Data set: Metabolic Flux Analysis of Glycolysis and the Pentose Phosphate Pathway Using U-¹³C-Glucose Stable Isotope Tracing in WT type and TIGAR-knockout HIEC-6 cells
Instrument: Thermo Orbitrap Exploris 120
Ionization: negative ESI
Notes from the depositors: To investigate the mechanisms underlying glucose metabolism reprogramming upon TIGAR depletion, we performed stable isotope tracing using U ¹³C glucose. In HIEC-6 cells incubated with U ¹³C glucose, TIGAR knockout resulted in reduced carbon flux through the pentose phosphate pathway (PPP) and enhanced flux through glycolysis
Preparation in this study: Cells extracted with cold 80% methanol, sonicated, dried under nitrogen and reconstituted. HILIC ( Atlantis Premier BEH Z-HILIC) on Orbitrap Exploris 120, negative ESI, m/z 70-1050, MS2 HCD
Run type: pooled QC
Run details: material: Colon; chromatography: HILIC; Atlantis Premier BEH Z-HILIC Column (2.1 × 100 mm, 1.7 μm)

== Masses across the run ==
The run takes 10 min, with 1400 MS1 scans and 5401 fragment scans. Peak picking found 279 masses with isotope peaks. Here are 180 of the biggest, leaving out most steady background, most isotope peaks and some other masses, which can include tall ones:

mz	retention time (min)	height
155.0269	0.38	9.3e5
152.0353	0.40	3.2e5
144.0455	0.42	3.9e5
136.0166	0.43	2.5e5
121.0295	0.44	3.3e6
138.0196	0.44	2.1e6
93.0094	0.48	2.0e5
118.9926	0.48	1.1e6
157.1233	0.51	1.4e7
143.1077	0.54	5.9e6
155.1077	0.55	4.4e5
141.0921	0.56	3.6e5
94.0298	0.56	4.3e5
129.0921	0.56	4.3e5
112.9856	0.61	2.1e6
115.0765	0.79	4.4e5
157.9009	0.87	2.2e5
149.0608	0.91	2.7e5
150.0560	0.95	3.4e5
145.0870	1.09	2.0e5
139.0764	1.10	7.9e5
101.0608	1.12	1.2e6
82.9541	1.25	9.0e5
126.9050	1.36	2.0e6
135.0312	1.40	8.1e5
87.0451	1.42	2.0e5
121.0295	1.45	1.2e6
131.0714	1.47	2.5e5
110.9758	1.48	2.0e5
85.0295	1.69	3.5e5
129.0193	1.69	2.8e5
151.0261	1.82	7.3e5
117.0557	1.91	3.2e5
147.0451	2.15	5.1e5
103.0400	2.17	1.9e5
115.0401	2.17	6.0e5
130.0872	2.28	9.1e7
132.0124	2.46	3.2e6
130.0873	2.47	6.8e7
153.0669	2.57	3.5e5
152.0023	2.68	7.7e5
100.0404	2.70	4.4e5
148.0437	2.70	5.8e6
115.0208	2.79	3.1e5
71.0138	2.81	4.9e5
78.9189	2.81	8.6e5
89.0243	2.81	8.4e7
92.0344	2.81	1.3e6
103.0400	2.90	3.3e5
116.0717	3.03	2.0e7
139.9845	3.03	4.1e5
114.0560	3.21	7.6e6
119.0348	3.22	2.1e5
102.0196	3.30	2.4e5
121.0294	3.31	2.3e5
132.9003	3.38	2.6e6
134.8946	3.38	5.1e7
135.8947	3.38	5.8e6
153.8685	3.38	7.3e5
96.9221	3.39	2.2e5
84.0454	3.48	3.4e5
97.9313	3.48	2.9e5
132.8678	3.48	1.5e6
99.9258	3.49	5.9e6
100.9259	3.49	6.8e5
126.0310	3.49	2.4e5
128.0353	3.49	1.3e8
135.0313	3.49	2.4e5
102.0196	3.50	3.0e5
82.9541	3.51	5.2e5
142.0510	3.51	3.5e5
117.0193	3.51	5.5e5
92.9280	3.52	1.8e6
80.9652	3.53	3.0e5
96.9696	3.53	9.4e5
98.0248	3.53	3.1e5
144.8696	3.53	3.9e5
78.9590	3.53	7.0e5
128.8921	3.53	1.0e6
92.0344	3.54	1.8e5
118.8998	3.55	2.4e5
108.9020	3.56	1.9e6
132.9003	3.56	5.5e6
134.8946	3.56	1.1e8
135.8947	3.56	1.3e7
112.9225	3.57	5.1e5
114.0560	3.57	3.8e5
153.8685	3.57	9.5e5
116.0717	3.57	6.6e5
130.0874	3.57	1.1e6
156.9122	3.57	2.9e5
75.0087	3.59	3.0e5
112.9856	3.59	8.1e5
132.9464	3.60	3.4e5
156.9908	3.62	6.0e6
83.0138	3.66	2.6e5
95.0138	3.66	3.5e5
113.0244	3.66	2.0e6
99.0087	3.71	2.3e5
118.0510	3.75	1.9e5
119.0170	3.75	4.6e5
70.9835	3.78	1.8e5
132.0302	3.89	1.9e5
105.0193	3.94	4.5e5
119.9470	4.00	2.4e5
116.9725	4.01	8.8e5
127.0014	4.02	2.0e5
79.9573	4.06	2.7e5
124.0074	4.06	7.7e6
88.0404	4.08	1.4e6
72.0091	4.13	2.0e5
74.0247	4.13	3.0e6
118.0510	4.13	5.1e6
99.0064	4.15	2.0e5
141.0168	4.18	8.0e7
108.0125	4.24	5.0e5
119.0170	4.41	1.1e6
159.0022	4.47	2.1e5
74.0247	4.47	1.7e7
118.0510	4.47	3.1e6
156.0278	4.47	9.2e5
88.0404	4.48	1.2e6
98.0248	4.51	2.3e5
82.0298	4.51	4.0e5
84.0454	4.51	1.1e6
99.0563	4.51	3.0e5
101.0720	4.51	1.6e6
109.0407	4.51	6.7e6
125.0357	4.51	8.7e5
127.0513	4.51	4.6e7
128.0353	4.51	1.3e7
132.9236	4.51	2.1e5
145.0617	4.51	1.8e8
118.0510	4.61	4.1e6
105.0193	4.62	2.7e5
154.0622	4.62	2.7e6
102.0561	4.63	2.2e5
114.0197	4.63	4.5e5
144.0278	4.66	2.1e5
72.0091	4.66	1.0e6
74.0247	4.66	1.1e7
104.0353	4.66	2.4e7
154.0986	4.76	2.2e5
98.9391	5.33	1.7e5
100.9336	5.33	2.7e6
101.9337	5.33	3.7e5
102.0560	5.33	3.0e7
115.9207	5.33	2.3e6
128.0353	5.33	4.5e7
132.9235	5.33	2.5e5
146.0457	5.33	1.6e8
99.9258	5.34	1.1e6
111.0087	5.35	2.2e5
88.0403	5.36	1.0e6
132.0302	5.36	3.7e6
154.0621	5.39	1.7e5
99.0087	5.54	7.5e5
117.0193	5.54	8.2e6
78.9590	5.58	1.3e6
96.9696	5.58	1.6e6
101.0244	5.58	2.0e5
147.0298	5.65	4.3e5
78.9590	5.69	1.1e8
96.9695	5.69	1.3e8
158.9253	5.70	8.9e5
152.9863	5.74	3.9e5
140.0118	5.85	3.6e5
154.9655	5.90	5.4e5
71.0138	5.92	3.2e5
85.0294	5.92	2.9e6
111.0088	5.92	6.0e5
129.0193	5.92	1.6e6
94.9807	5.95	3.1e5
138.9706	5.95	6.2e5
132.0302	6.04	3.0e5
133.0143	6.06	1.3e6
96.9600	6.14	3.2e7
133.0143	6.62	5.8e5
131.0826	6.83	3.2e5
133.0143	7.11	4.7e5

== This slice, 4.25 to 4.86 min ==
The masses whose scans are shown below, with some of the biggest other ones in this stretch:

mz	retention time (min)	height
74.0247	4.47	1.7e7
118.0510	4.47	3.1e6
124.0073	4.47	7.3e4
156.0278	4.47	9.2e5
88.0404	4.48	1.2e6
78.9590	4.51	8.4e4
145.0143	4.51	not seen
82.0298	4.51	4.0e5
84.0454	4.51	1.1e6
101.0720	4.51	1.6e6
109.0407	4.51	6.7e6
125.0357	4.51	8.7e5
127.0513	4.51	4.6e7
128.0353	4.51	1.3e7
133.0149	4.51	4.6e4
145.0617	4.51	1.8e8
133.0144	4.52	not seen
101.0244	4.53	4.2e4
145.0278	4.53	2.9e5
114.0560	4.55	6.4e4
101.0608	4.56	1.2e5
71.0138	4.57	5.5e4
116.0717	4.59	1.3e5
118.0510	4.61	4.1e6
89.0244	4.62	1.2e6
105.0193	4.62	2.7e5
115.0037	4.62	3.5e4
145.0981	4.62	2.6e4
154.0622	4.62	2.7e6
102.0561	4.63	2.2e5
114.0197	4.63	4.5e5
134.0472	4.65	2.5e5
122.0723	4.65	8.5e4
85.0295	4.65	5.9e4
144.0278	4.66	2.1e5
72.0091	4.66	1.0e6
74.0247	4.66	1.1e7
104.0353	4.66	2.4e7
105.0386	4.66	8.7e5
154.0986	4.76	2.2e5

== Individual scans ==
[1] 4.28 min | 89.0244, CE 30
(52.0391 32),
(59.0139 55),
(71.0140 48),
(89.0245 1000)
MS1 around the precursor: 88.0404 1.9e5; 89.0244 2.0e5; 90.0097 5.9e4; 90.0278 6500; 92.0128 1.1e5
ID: C3H5O3-; most likely C3H6O3 as [M-H]-. No structure assigned. Confidence 0.95.
Chance of each structure for C3H6O3 [M-H]-:
- Glyceraldehyde, O=CC(O)CO 0.37
- 2-(hydroxymethyl)oxiran-2-ol, OCC1(O)CO1 0.12
- 3-(hydroxymethyl)oxiran-2-ol, OCC1OC1O 0.11
- Dihydroxyacetone, O=C(CO)CO 0.06
- none of these 0.34
Assigned peaks:
- m/z 59.0139 C2H3O2- loss of CH2O
- m/z 71.0140 C3H3O2- loss of H2O
- m/z 89.0245 precursor

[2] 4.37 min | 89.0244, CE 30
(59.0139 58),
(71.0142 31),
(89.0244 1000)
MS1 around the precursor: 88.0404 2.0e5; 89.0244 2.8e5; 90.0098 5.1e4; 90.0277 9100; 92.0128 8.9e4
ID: Tentatively Glyceraldehyde, O=CC(O)CO or a related isomer (C3H6O3, [M-H]-). Confidence 0.53.
Assigned peaks:
- m/z 59.0139 C2H3O2- loss of CH2O
- m/z 71.0142 C3H3O2- loss of H2O
- m/z 89.0244 precursor

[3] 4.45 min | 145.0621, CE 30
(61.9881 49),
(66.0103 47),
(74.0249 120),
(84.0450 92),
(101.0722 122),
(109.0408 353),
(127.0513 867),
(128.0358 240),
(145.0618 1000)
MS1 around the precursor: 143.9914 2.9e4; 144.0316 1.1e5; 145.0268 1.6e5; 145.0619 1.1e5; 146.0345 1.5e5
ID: Putatively Glutamine (C5H10N2O3, [M-H]-): C(CC(N)C(=O)O)C(N)=O.
Assigned peaks:
- m/z 74.0249 C2H4NO2- glycinate
- m/z 84.0450 C4H6NO- loss of CH3NO2
- m/z 101.0722 C4H9N2O- loss of CO2
- m/z 109.0408 C5H5N2O- loss of 2 H2O
- m/z 127.0513 C5H7N2O2- loss of H2O
- m/z 128.0358 C5H6NO3- loss of NH3
- m/z 145.0618 precursor

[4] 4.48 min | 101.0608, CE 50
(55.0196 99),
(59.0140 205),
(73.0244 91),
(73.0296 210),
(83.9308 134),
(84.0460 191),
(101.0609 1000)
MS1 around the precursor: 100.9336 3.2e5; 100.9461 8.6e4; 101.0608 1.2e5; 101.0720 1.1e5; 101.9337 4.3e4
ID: C5H9O2-; most likely C5H10O2 as [M-H]-. No structure assigned. Confidence 0.92.
Chance of each structure for C5H10O2 [M-H]-:
- 2-methylbutanoate, CCC(C)C(=O)O 0.34
- Pivalic acid, CC(C)(C)C(=O)O 0.09
- Ethyl propionate, CCOC(=O)CC 0.06
- none of these 0.51
Assigned peaks:
- m/z 55.0196 C3H3O- loss of C2H6O
- m/z 59.0140 C2H3O2- loss of C3H6
- m/z 73.0296 C3H5O2- loss of C2H4
- m/z 101.0609 precursor

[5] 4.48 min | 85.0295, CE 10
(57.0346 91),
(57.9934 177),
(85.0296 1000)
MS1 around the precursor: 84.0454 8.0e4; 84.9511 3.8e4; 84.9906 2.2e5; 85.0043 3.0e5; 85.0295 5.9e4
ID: C4H5O2-; most likely C4H6O2 as [M-H]-. No structure assigned. The spectrum may be mixed.

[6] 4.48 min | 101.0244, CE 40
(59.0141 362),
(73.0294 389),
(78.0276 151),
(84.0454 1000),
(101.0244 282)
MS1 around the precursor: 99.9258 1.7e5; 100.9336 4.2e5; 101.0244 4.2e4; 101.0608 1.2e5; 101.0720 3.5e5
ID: Composition C4H5O3-; not identified further. The spectrum may be mixed.

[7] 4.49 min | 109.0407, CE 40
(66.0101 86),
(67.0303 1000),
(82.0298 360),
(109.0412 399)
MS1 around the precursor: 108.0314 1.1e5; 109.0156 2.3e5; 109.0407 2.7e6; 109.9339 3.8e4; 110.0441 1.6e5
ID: C5H5N2O-; most likely C5H6N2O as [M-H]-. No structure assigned. Confidence 0.98.
Assigned peaks:
- m/z 67.0303 C3H3N2- loss of C2H2O
- m/z 82.0298 C4H4NO- loss of HCN
- m/z 109.0412 precursor

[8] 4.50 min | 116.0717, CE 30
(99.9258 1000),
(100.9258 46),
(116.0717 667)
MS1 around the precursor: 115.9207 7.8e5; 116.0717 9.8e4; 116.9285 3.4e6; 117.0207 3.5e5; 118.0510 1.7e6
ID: Best ion formula, uncertain: C5H10NO2-. The spectrum may be mixed.

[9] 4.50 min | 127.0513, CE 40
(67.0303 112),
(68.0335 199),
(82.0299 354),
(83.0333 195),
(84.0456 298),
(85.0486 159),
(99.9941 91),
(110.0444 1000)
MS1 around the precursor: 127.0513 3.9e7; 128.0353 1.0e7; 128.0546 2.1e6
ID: Comes out with scan 3, and together they fit one molecule, C5H10N2O3, as [M-H]- there and [M-H-H2O]- here. The ion is then C5H7N2O2-.

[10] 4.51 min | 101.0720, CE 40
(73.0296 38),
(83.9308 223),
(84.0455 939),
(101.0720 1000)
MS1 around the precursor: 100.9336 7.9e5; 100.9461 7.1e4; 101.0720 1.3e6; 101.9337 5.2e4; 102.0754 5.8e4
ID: C4H9N2O-; most likely C4H10N2O as [M-H]-. No structure assigned. Confidence 0.91.
Assigned peaks:
- m/z 84.0455 C4H6NO- loss of NH3
- m/z 101.0720 precursor

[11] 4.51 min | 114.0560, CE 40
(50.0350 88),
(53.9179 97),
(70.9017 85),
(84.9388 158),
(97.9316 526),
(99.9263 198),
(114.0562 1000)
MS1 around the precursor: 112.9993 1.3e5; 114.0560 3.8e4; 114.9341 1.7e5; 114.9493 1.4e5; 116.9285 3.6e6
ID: Composition C5H8NO2-; not identified further. The spectrum may be mixed.

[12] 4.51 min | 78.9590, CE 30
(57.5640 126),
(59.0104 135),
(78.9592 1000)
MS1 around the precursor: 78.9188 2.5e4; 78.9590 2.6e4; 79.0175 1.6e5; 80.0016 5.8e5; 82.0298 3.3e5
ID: Best ion formula, uncertain: O3P-. Possibly formed in the source. The spectrum may be mixed.

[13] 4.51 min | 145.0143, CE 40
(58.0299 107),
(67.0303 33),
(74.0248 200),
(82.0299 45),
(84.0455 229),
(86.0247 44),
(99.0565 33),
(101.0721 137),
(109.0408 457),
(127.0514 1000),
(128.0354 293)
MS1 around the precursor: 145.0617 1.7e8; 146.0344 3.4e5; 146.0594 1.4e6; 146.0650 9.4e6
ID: No annotation.

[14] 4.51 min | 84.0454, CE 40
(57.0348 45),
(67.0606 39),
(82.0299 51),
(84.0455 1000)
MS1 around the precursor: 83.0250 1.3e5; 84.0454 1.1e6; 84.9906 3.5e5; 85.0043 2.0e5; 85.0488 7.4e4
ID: C4H6NO-; most likely C4H7NO as [M-H]-. No structure assigned.

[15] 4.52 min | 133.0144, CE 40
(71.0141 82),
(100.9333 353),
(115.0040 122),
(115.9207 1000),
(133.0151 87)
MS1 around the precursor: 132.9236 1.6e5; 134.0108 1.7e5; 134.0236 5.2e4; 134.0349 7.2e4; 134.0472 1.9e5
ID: C4H5O5-; most likely C4H6O5 as [M-H]-. No structure assigned. Some main peaks are unassigned, so the spectrum may be mixed.

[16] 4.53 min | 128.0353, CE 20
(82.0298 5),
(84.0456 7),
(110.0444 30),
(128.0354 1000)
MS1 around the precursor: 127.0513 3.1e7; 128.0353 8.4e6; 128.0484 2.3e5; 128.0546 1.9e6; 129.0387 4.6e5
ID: Composition C5H6NO3-; not identified further.

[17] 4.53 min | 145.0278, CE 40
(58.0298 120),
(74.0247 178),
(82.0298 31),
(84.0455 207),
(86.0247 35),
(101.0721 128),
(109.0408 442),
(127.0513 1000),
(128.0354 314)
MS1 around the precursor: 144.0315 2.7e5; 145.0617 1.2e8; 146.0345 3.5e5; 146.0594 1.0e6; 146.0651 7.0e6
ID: No confident match or formula. The spectrum may be mixed.

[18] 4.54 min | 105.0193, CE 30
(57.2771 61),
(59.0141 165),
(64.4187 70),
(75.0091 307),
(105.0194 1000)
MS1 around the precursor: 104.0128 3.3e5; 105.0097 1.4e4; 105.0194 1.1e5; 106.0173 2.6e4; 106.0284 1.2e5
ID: Composition C3H5O4-; not identified further. Confidence 0.99.
Assigned peaks:
- m/z 59.0141 C2H3O2- loss of CH2O2
- m/z 75.0091 C2H3O3- loss of CH2O
- m/z 105.0194 precursor

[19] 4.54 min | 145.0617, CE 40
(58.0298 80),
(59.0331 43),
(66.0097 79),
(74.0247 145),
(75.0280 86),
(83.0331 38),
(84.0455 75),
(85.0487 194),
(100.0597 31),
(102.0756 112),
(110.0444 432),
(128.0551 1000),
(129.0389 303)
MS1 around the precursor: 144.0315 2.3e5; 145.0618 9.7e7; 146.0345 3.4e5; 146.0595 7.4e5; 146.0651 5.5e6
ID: C5H9N2O3-; most likely C5H10N2O3 as [M-H]-. No structure assigned. Some main peaks are unassigned, so the spectrum may be mixed.

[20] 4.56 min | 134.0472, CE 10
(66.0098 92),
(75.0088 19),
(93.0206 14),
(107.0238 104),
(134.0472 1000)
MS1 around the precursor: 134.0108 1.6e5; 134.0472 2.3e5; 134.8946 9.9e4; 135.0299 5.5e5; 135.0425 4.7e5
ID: Composition C5H4N5-; not identified further. Confidence 1.00.

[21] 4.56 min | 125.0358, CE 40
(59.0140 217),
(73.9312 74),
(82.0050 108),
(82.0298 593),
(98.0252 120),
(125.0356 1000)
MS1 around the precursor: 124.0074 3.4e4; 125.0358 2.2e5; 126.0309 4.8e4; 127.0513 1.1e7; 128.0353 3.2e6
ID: C5H5N2O2-; most likely C5H6N2O2 as [M-H]-. No structure assigned. Confidence 0.99.
Chance of each structure for C5H6N2O2 [M-H]-:
- Thymine, Cc1cnc(O)nc1O 0.14
- 4-ethenyl-5-hydroxy-1,3-dihydroimidazol-2-one, C=Cc1[nH]c(=O)[nH]c1O 0.06
- 3-isocyanato-2-methylprop-2-enamide, CC(=CN=C=O)C(N)=O 0.04
- none of these 0.76
Assigned peaks:
- m/z 59.0140 C2H3O2- loss of C3H2N2
- m/z 82.0298 C4H4NO- loss of HNCO
- m/z 98.0252 C4H4NO2- loss of HCN
- m/z 125.0356 precursor

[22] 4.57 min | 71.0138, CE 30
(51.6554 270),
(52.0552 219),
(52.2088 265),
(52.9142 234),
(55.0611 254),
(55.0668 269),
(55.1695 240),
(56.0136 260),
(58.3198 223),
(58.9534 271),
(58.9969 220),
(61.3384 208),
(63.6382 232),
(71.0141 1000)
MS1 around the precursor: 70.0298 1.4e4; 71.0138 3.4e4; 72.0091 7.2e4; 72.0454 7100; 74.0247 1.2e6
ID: Best ion formula, uncertain: C3H3O2-. Some main peaks are unassigned, so the spectrum may be mixed.

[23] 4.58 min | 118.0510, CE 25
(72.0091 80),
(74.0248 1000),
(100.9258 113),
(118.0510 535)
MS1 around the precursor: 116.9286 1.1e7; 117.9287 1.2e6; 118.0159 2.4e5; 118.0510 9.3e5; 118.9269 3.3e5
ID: C4H9NO3, seen as [M-H]-; assigned to threonine, CC(O)C(N)C(=O)O. Confidence 0.91.
Chance of each structure for C4H9NO3 [M-H]-:
- threonine, CC(O)C(N)C(=O)O 0.91
- none of these 0.09
Assigned peaks:
- m/z 72.0091 C2H2NO2- loss of C2H6O
- m/z 74.0248 C2H4NO2- glycinate
- m/z 118.0510 precursor

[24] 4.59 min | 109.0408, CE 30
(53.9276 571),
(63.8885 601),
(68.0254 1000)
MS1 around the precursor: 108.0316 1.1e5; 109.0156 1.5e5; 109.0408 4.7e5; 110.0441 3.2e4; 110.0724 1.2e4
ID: Composition C5H5N2O-; not identified further. This ion alone may not settle the call. Some main peaks are unassigned, so the spectrum may be mixed.

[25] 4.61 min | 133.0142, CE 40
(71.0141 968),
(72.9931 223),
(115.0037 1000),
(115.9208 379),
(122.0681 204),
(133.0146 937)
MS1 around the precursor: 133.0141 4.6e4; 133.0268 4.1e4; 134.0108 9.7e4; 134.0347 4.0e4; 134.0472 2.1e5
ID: Composition C4H5O5-; not identified further. Confidence 1.00.
Assigned peaks:
- m/z 71.0141 C3H3O2- loss of CH2O3
- m/z 72.9931 C2HO3- loss of C2H4O2
- m/z 115.0037 C4H3O4- loss of H2O
- m/z 133.0146 precursor

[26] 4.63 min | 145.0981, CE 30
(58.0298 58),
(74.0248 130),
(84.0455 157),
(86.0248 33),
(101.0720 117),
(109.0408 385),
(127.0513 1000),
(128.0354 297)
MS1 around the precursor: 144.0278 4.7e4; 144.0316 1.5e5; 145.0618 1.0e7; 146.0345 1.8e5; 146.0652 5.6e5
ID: C6H13N2O2-; most likely C6H14N2O2 as [M-H]-. No structure assigned. Some main peaks are unassigned, so the spectrum may be mixed. The spectrum may be mixed.

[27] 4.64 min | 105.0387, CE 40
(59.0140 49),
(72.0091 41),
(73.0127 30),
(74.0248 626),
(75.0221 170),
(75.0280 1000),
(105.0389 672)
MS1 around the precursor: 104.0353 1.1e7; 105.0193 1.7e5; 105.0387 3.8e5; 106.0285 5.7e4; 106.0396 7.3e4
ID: Composition C3H6NO3-; not identified further. What was isolated is the M+1 isotope of that ion.

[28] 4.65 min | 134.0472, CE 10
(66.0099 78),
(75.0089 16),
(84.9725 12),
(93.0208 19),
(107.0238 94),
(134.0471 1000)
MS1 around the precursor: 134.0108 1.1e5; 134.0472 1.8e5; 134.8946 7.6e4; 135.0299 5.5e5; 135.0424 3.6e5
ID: Composition C5H4N5-; not identified further. Confidence 1.00.

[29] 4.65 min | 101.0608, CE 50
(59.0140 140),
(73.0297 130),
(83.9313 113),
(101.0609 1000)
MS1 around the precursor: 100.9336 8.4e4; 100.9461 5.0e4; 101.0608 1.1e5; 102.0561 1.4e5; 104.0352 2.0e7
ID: C5H9O2-; most likely C5H10O2 as [M-H]-. No structure assigned. Confidence 0.98.
Chance of each structure for C5H10O2 [M-H]-:
- 2-methylbutanoate, CCC(C)C(=O)O 0.34
- Pivalic acid, CC(C)(C)C(=O)O 0.09
- Ethyl propionate, CCOC(=O)CC 0.06
- none of these 0.51
Assigned peaks:
- m/z 59.0140 C2H3O2- loss of C3H6
- m/z 73.0297 C3H5O2- loss of C2H4
- m/z 101.0609 precursor

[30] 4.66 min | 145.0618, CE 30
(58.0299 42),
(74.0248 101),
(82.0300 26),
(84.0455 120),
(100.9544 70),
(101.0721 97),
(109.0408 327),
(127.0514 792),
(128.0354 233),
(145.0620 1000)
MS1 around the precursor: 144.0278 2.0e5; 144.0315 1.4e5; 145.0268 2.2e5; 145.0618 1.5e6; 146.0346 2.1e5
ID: C5H10N2O3, seen as [M-H]-. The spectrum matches Glutamine, NC(=O)CCC(N)C(=O)O (MSI level 2). The isomer Ala-gly (CC(N)C(=O)NCC(=O)O) fits about as well.
Assigned peaks:
- m/z 74.0248 C2H4NO2- loss of C3H5NO
- m/z 84.0455 C4H6NO- loss of CH3NO2
- m/z 101.0721 C4H9N2O- loss of CO2
- m/z 109.0408 C5H5N2O- loss of 2 H2O
- m/z 127.0514 C5H7N2O2- loss of H2O
- m/z 128.0354 C5H6NO3- loss of NH3
- m/z 145.0620 precursor

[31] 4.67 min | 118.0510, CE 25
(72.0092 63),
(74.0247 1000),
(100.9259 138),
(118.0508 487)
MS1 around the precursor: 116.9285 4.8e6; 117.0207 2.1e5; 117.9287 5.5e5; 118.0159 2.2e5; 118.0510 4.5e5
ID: C4H9NO3, seen as [M-H]-; assigned to threonine, CC(O)C(N)C(=O)O. Confidence 0.91.
Chance of each structure for C4H9NO3 [M-H]-:
- threonine, CC(O)C(N)C(=O)O 0.91
- none of these 0.09
Assigned peaks:
- m/z 72.0092 C2H2NO2- loss of C2H6O
- m/z 74.0247 C2H4NO2- glycinate
- m/z 118.0508 precursor

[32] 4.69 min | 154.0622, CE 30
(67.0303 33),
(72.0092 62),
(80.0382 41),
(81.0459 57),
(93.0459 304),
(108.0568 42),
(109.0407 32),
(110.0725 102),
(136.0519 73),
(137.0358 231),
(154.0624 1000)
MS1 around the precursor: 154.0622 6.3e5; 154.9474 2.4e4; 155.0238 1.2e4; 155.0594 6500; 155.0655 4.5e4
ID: Level 2: histidine | C6H9N3O2 | [M-H]- | c1nc(CC(N)C(=O)O)c[nH]1 No standard was run, so an isomer is possible.
Assigned peaks:
- m/z 67.0303 C3H3N2- loss of C3H5NO2
- m/z 72.0092 C2H2NO2- loss of C4H6N2
- m/z 80.0382 C4H4N2-•
- m/z 81.0459 C4H5N2- (piece *Cc1c[nH]cn1)
- m/z 93.0459 C5H5N2- loss of CH3NO2
- m/z 108.0568 C5H6N3- loss of CH2O2
- m/z 109.0407 C5H5N2O- loss of CH3NO
- m/z 110.0725 C5H8N3- loss of CO2
- m/z 136.0519 C6H6N3O- loss of H2O
- m/z 137.0358 C6H5N2O2- loss of NH3
- m/z 154.0624 precursor

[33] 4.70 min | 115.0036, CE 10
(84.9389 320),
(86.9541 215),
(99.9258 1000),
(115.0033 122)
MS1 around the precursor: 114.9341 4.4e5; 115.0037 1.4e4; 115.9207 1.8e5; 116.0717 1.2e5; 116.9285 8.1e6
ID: C4H3O4-; most likely C4H4O4 as [M-H]-. No structure assigned. The spectrum may be mixed.

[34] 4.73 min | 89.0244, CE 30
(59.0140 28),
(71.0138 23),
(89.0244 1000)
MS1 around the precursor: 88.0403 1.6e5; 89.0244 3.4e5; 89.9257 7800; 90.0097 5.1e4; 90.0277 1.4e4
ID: Tentatively Glyceraldehyde, O=CC(O)CO or a related isomer (C3H6O3, [M-H]-). Confidence 0.53.
Assigned peaks:
- m/z 59.0140 C2H3O2- loss of CH2O
- m/z 71.0138 C3H3O2- loss of H2O
- m/z 89.0244 precursor

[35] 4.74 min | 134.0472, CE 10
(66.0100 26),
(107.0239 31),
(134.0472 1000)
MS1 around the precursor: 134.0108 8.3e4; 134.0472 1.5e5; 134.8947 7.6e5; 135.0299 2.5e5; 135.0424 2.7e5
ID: Composition C5H4N5-; not identified further. Confidence 1.00.

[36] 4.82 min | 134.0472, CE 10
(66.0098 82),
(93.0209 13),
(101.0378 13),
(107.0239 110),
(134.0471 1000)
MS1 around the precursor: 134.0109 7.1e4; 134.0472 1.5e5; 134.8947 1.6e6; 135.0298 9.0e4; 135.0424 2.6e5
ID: Composition C5H4N5-; not identified further. Confidence 1.00.

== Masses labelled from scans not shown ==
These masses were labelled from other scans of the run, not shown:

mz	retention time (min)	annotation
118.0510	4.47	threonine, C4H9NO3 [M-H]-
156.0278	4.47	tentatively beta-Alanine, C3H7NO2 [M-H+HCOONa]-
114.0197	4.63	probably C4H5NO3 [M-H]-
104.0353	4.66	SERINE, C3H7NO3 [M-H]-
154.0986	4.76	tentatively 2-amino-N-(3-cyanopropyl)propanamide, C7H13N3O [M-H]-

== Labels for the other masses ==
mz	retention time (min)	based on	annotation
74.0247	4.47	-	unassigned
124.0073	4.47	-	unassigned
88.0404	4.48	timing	probably [M-H]- of the molecule that gives 156.0278 (tentatively beta-Alanine)
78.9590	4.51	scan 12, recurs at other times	tentatively O3P- (the spectrum may be mixed) (perhaps background, or a peak's tail)
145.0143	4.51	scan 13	unassigned
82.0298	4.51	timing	probably an in-source fragment of the molecule that gives 125.0357 (C5H6N2O2)
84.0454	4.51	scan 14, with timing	C4H6NO-, probably an in-source fragment of the molecule that gives 128.0353 (C5H6NO3-)
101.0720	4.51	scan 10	probably C4H10N2O [M-H]-
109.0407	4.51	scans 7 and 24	probably C5H6N2O [M-H]-
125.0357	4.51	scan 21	probably C5H6N2O2 [M-H]-
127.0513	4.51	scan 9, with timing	probably [M-H-H2O]- of the molecule that gives 145.0617 (putatively Glutamine)
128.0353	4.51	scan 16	probably C5H6NO3-
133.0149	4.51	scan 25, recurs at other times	C4H5O5- (perhaps background, or a peak's tail)
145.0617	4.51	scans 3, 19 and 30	putatively Glutamine, C5H10N2O3 [M-H]-
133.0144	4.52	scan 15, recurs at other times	probably C4H6O5 [M-H]- (the spectrum may be mixed) (not in the survey scan, so doubtful) (perhaps background, or a peak's tail)
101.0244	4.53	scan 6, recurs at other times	probably C4H5O3- (the spectrum may be mixed) (perhaps background, or a peak's tail)
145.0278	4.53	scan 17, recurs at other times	unassigned (perhaps background, or a peak's tail)
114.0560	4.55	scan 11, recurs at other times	probably C5H8NO2- (the spectrum may be mixed) (perhaps background, or a peak's tail)
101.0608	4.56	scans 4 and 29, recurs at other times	probably C5H10O2 [M-H]- (perhaps background, or a peak's tail)
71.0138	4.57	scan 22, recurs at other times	tentatively C3H3O2- (the spectrum may be mixed) (perhaps background, or a peak's tail)
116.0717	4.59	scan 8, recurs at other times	tentatively C5H10NO2- (the spectrum may be mixed) (perhaps background, or a peak's tail)
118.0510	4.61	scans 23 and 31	threonine, C4H9NO3 [M-H]-
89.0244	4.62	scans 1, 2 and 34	tentatively Glyceraldehyde or an isomer, C3H6O3 [M-H]-
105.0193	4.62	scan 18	C3H5O4-
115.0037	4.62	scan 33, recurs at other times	probably C4H4O4 [M-H]- (the spectrum may be mixed) (perhaps background, or a peak's tail)
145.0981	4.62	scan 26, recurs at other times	probably C6H14N2O2 [M-H]- (the spectrum may be mixed) (perhaps background, or a peak's tail)
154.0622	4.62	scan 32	putatively histidine, C6H9N3O2 [M-H]-
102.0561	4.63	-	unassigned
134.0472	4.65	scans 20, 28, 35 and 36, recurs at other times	C5H4N5- (perhaps background, or a peak's tail)
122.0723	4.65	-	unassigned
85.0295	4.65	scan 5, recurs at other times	probably C4H6O2 [M-H]- (the spectrum may be mixed) (perhaps background, or a peak's tail)
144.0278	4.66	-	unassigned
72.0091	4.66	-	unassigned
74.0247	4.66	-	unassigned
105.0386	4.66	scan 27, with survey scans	probably an isotope peak of 104.0353

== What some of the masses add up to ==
- At 4.47 min, 2 masses probably come from one molecule, tentatively beta-Alanine (C3H7NO2): 156.0278 [M-H+HCOONa]- and 88.0404 [M-H]-.
- At 4.51 min, 2 masses probably come from one molecule, putatively Glutamine (C5H10N2O3): 145.0617 [M-H]- and 127.0513 [M-H-H2O]-.
- At 4.51 min, 2 masses probably come from one molecule, C5H6N2O2: 125.0357 [M-H]- and 82.0298 fragment.